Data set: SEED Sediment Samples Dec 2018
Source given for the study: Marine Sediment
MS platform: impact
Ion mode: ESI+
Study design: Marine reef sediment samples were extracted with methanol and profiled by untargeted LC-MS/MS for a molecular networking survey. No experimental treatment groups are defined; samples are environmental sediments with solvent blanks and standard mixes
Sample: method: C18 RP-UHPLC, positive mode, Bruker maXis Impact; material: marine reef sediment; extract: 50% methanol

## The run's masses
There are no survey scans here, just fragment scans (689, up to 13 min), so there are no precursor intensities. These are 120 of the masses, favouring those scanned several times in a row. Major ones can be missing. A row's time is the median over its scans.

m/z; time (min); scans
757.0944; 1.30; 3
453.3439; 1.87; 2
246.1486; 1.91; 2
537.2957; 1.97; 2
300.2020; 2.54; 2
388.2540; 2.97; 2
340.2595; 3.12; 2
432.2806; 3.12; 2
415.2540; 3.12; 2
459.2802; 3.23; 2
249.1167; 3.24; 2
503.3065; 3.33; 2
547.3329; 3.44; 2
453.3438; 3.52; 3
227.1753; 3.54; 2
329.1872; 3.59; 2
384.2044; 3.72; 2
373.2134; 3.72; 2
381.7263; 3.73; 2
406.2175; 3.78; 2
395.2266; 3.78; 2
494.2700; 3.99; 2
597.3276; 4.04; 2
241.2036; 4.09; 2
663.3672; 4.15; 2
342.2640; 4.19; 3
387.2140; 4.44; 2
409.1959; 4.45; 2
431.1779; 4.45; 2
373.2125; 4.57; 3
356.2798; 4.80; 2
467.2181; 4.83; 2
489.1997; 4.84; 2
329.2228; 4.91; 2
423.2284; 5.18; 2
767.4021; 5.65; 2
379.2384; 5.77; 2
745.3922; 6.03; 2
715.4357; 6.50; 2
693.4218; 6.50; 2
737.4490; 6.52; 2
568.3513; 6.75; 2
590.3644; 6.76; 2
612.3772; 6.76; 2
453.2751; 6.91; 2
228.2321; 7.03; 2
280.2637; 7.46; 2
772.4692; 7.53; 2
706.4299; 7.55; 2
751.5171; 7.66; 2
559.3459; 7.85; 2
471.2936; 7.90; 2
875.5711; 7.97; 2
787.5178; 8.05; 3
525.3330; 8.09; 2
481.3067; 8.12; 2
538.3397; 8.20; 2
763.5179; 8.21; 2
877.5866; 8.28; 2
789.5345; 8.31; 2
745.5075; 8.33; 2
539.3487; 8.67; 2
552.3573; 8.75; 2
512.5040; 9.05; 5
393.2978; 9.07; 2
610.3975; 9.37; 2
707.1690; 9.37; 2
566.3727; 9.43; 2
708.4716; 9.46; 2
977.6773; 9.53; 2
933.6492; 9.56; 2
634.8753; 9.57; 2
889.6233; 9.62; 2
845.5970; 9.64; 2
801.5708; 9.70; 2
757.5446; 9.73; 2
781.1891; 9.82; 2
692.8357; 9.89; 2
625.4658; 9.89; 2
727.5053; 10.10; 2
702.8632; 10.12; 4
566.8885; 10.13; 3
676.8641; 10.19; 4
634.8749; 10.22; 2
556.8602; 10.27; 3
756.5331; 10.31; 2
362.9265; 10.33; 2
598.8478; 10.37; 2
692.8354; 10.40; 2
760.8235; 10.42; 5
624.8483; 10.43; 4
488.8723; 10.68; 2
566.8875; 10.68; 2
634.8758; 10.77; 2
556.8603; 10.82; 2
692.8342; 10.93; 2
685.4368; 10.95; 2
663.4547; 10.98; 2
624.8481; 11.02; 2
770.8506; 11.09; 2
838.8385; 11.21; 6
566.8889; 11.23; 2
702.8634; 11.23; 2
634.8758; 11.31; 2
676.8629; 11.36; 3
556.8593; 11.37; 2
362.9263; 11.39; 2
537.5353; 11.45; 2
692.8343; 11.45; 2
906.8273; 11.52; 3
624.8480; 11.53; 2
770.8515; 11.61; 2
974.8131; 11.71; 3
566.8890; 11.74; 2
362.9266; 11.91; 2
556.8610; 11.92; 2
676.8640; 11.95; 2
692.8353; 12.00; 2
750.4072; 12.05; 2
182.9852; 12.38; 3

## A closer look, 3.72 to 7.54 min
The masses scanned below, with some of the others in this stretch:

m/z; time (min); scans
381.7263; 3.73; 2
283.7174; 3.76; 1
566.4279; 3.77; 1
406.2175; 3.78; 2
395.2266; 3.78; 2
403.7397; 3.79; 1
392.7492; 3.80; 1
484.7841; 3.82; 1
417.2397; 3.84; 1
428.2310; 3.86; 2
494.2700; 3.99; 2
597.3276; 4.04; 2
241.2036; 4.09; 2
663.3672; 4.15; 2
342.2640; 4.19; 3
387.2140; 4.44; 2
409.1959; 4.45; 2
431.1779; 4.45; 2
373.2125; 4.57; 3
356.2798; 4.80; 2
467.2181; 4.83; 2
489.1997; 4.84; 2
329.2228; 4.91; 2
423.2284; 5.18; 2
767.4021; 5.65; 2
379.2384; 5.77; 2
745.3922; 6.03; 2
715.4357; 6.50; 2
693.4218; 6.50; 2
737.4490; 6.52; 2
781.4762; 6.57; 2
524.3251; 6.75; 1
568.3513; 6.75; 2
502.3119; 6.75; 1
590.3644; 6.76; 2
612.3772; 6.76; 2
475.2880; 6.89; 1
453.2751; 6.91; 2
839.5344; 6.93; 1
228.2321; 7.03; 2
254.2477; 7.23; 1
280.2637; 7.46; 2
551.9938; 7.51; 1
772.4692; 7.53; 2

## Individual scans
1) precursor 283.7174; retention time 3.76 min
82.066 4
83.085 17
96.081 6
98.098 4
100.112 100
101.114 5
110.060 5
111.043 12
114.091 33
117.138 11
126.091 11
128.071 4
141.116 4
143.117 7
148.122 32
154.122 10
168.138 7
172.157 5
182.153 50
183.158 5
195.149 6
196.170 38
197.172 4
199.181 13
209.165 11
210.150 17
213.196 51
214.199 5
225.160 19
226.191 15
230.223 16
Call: Small ions: 83.085 C6H11+.

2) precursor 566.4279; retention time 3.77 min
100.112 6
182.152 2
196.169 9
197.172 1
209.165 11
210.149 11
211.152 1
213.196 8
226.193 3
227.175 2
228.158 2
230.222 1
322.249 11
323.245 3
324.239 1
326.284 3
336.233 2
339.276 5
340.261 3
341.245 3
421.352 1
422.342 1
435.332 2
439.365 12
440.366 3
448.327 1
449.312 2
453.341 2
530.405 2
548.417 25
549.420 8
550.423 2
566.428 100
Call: Likely formula C30H55N5O5 ([M+H]+, ion C30H56N5O5+).
Peaks:
100.112: C6H14N+
196.169: C12H22NO+
209.165: C12H21N2O+
210.149: C12H20NO2+
213.196: C12H25N2O+
227.175: C12H23N2O2+
230.222: C12H28N3O+
322.249: C18H32N3O2+
324.239: C16H30N5O2+
326.284: C23H36N+
435.332: C24H43N4O3+ (loss of C6H13NO2)
448.327: C24H42N5O3+ (loss of C6H14O2)
449.312: C24H41N4O4+ (loss of C6H15NO)
530.405: C30H52N5O3+ (loss of 2 H2O)
548.417: C30H54N5O4+ (loss of H2O)
566.428: precursor

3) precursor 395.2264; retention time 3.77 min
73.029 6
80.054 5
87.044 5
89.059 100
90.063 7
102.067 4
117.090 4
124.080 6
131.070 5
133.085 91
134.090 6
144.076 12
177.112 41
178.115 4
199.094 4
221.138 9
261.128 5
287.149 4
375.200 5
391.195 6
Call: Probably not a sample metabolite as such: magnesium adduct ion, MgC18H33N3O5+.

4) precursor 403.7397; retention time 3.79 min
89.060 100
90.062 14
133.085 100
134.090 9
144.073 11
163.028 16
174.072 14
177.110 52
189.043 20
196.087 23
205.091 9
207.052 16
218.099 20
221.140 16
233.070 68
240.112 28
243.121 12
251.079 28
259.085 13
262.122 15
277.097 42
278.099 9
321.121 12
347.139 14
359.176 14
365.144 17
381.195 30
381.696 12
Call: Small ions: 133.085 C6H13O3+, 89.060 C4H9O2+. Often a marker: 133.085 (polyethylene glycol unit), 89.060 (polyethylene glycol unit); isomers are possible.

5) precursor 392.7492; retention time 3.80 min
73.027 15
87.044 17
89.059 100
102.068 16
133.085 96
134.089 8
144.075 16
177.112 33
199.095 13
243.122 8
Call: Small ions: 89.059 C4H9O2+, 87.044 C4H7O2+. Often a marker: 89.059 (polyethylene glycol unit); isomers are possible.

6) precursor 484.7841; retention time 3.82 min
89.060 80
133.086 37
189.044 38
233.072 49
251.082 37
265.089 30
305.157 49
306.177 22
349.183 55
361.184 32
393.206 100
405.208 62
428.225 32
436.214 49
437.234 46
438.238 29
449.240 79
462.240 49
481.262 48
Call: Small ions: 133.086 C6H13O3+, 89.060 C4H9O2+. Often a marker: 133.086 (polyethylene glycol unit), 89.060 (polyethylene glycol unit); isomers are possible.

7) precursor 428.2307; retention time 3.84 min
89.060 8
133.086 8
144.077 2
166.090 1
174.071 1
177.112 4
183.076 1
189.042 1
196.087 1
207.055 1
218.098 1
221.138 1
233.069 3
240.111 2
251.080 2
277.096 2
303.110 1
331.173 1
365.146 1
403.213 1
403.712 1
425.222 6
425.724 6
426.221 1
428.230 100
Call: Small ions: 144.077 C5H10N3O2+, 133.086 C6H13O3+, 89.060 C4H9O2+. Often a marker: 133.086 (polyethylene glycol unit), 89.060 (polyethylene glycol unit); isomers are possible.

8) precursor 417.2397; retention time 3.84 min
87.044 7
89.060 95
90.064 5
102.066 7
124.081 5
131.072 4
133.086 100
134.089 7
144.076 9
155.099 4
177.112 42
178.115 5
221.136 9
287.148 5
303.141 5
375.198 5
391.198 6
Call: Probably not a sample metabolite as such: magnesium adduct ion, MgC13H37N4O9+.

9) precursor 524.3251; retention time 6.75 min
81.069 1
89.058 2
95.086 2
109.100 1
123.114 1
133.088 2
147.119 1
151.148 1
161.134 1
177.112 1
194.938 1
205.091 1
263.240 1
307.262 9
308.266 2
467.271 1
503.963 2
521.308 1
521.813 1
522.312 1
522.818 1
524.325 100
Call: Small ions: 151.148 C11H19+, 95.086 C7H11+, 81.069 C6H9+.

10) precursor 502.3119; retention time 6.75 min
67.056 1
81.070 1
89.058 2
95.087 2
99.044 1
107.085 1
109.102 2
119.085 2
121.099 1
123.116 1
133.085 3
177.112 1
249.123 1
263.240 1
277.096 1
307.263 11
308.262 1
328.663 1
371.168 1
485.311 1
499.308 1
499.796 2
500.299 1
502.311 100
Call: Small ions: 107.085 C8H11+, 99.044 C5H7O2+, 81.070 C6H9+.

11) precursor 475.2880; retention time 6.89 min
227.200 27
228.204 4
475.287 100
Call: Tentative formulas, best first: C22H44NaO9+ 0.16; C28H43O4S+ 0.13.

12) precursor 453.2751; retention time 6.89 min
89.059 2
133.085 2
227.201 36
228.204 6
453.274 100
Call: Tentatively Repaglinide, CCOc1cc(CC(=O)NC(CC(C)C)c2ccccc2N2CCCCC2)ccc1C(=O)O (C27H36N2O4, [M+H]+). A better scan would help confirm this.
Possible structures for C27H36N2O4 [M+H]+ (probability):
Repaglinide, CCOc1cc(CC(=O)NC(CC(C)C)c2ccccc2N2CCCCC2)ccc1C(=O)O (0.56)
something else (0.44)
Peaks:
227.201: C14H27O2+

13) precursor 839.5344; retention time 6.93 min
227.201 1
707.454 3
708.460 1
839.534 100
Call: [M+Na]+ of C40H80O16; a weak lead is CCCCCCCCCCCC(=O)OCCOCCOCCOCCOCCOCCOCCOCCOCCOCCOCCOCCOCCOCCO or something close to it.
Peaks:
227.201: C14H27O2+
707.454: C34H68NaO13+ (loss of C6H12O3)
839.534: precursor

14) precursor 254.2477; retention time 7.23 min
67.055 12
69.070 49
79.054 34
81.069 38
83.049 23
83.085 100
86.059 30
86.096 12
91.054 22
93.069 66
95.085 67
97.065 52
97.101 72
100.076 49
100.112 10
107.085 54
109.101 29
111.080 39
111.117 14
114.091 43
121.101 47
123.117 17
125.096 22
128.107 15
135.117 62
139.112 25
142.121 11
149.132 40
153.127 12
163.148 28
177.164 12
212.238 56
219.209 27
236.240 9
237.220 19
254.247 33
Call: Likely formula C16H31NO ([M+H]+, ion C16H32NO+). Class: Fatty Acyls.
Peaks:
67.055: C5H7+ (loss of C11H25NO)
69.070: C5H9+ (loss of C11H23NO)
79.054: C6H7+
81.069: C6H9+ (loss of C10H23NO)
83.049: C5H7O+ (loss of C11H25N)
83.085: C6H11+ (loss of C10H21NO)
86.059: C4H8NO+ (loss of C12H24)
86.096: C5H12N+ (loss of C11H20O)
91.054: C7H7+
93.069: C7H9+
95.085: C7H11+ (loss of C9H21NO)
97.065: C6H9O+ (loss of C10H23N)
97.101: C7H13+ (loss of C9H19NO)
100.076: C5H10NO+ (loss of C11H22)
100.112: C6H14N+ (loss of C10H18O)
107.085: C8H11+
109.101: C8H13+ (loss of C8H19NO)
111.080: C7H11O+ (loss of C9H21N)
111.117: C8H15+ (loss of C8H17NO)
114.091: C6H12NO+ (loss of C10H20)
121.101: C9H13+
123.117: C9H15+ (loss of C7H17NO)
125.096: C8H13O+ (loss of C8H19N)
128.107: C7H14NO+ (loss of C9H18)
135.117: C10H15+
139.112: C9H15O+ (loss of C7H17N)
153.127: C10H17O+ (loss of C6H15N)
177.164: C13H21+
212.238: C14H30N+ (loss of C2H2O)
254.247: precursor

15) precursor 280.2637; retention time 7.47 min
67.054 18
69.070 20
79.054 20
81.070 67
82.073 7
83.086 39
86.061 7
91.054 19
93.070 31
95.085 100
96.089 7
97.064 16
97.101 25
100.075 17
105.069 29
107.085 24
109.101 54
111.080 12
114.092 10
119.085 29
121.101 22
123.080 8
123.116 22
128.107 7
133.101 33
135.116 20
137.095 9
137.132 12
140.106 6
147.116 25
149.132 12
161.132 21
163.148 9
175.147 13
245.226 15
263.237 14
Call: A weak lead: FA 18:2 amide, C18H33NO, [M+H]+.
Peaks:
67.054: C5H7+
69.070: C5H9+
79.054: C6H7+
81.070: C6H9+ (loss of C12H25NO)
83.086: C6H11+ (loss of C12H23NO)
86.061: C4H8NO+ (loss of C14H26)
91.054: C7H7+
93.070: C7H9+ (loss of C11H25NO)
95.085: C7H11+ (loss of C11H23NO)
97.064: C6H9O+ (loss of C12H25N)
97.101: C7H13+ (loss of C11H21NO)
100.075: C5H10NO+ (loss of C13H24)
105.069: C8H9+
107.085: C8H11+ (loss of C10H23NO)
109.101: C8H13+ (loss of C10H21NO)
111.080: C7H11O+ (loss of C11H23N)
114.092: C6H12NO+ (loss of C12H22)
119.085: C9H11+
121.101: C9H13+ (loss of C9H21NO)
123.080: C8H11O+ (loss of C10H23N)
123.116: C9H15+ (loss of C9H19NO)
128.107: C7H14NO+ (loss of C11H20)
133.101: C10H13+
135.116: C10H15+ (loss of C8H19NO)
137.095: C9H13O+ (loss of C9H21N)
137.132: C10H17+ (loss of C8H17NO)
140.106: C8H14NO+ (loss of C10H20)
147.116: C11H15+
149.132: C11H17+ (loss of C7H17NO)
163.148: C12H19+ (loss of C6H15NO)
245.226: C18H29+ (loss of H2O + NH3)
263.237: C18H31O+ (loss of NH3)

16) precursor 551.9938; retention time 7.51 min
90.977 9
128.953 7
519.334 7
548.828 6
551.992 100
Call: Likely inorganic or metal-containing ion.

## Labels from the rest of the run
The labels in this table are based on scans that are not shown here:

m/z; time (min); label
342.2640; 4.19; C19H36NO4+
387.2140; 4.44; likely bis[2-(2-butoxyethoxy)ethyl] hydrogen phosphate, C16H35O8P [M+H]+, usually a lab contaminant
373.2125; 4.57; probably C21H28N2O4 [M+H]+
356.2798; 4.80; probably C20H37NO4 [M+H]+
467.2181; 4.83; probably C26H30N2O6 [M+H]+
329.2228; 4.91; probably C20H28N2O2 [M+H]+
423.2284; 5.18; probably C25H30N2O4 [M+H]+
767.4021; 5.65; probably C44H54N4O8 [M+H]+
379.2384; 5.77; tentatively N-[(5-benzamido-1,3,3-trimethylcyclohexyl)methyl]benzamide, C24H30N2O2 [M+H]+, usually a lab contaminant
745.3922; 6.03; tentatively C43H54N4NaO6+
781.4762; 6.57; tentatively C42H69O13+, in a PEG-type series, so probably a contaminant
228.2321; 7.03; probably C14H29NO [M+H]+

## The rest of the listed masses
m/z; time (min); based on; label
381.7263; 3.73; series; probably a PEG-type polymer or detergent, in a series with steps of C2H4O
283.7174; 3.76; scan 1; no label
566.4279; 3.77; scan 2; probably C30H55N5O5 [M+H]+
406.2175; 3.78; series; probably a PEG-type polymer or detergent, in a series with steps of C2H4O
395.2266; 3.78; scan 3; probably a magnesium adduct ion, in a PEG-type series, so probably a contaminant
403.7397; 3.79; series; probably a PEG-type polymer or detergent, in a series with steps of C2H4O
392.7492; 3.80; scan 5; no label
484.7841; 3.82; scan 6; no label
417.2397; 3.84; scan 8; probably a magnesium adduct ion, in a PEG-type series, so probably a contaminant
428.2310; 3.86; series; probably a PEG-type polymer or detergent, in a series with steps of C2H4O
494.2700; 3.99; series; probably a PEG-type polymer or detergent, in a series with steps of C2H4O
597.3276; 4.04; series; probably a PEG-type polymer or detergent, in a series with steps of C2H4O
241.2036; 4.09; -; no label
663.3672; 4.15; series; probably a PEG-type polymer or detergent, in a series with steps of C2H4O
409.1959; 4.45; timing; probably [M+Na]+ of the molecule that gives 387.2140 (C16H35O8P), usually a lab contaminant
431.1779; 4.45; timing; probably [M+2Na-H]+ of the molecule that gives 387.2140 (C16H35O8P), usually a lab contaminant
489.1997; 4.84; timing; probably [M+Na]+ of the molecule that gives 467.2181 (C26H30N2O6)
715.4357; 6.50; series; probably a PEG-type polymer or detergent, in a series with steps of C2H4O
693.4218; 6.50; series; probably a PEG-type polymer or detergent, in a series with steps of C2H4O
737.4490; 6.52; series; probably a PEG-type polymer or detergent, in a series with steps of C2H4O
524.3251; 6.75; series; probably a PEG-type polymer or detergent, in a series with steps of C2H4O
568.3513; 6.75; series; probably a PEG-type polymer or detergent, in a series with steps of C2H4O
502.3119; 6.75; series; probably a PEG-type polymer or detergent, in a series with steps of C2H4O
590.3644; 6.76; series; probably a PEG-type polymer or detergent, in a series with steps of C2H4O
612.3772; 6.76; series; probably a PEG-type polymer or detergent, in a series with steps of C2H4O
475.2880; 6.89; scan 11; no label
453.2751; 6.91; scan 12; tentatively Repaglinide, C27H36N2O4 [M+H]+
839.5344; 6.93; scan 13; tentatively CCCCCCCCCCCC(=O)OCCOCCOCCOCCOCCOCCOCCOCCOCCOCCOCCOCCOCCOCCO or an isomer, C40H80O16 [M+Na]+, usually a lab contaminant
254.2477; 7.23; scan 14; probably C16H31NO [M+H]+
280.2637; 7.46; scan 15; tentatively FA 18:2 amide, C18H33NO [M+H]+
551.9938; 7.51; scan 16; probably an inorganic or metal-containing ion
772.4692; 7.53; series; probably a PEG-type polymer or detergent, in a series with steps of C2H4O

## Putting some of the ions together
- At 4.44 min, 3 masses probably come from one molecule, likely bis[2-(2-butoxyethoxy)ethyl] hydrogen phosphate (C16H35O8P), usually a lab contaminant: 387.2140 [M+H]+, 409.1959 [M+Na]+ and 431.1779 [M+2Na-H]+.
- At 4.83 min, 2 masses probably come from one molecule, C26H30N2O6: 467.2181 [M+H]+ and 489.1997 [M+Na]+.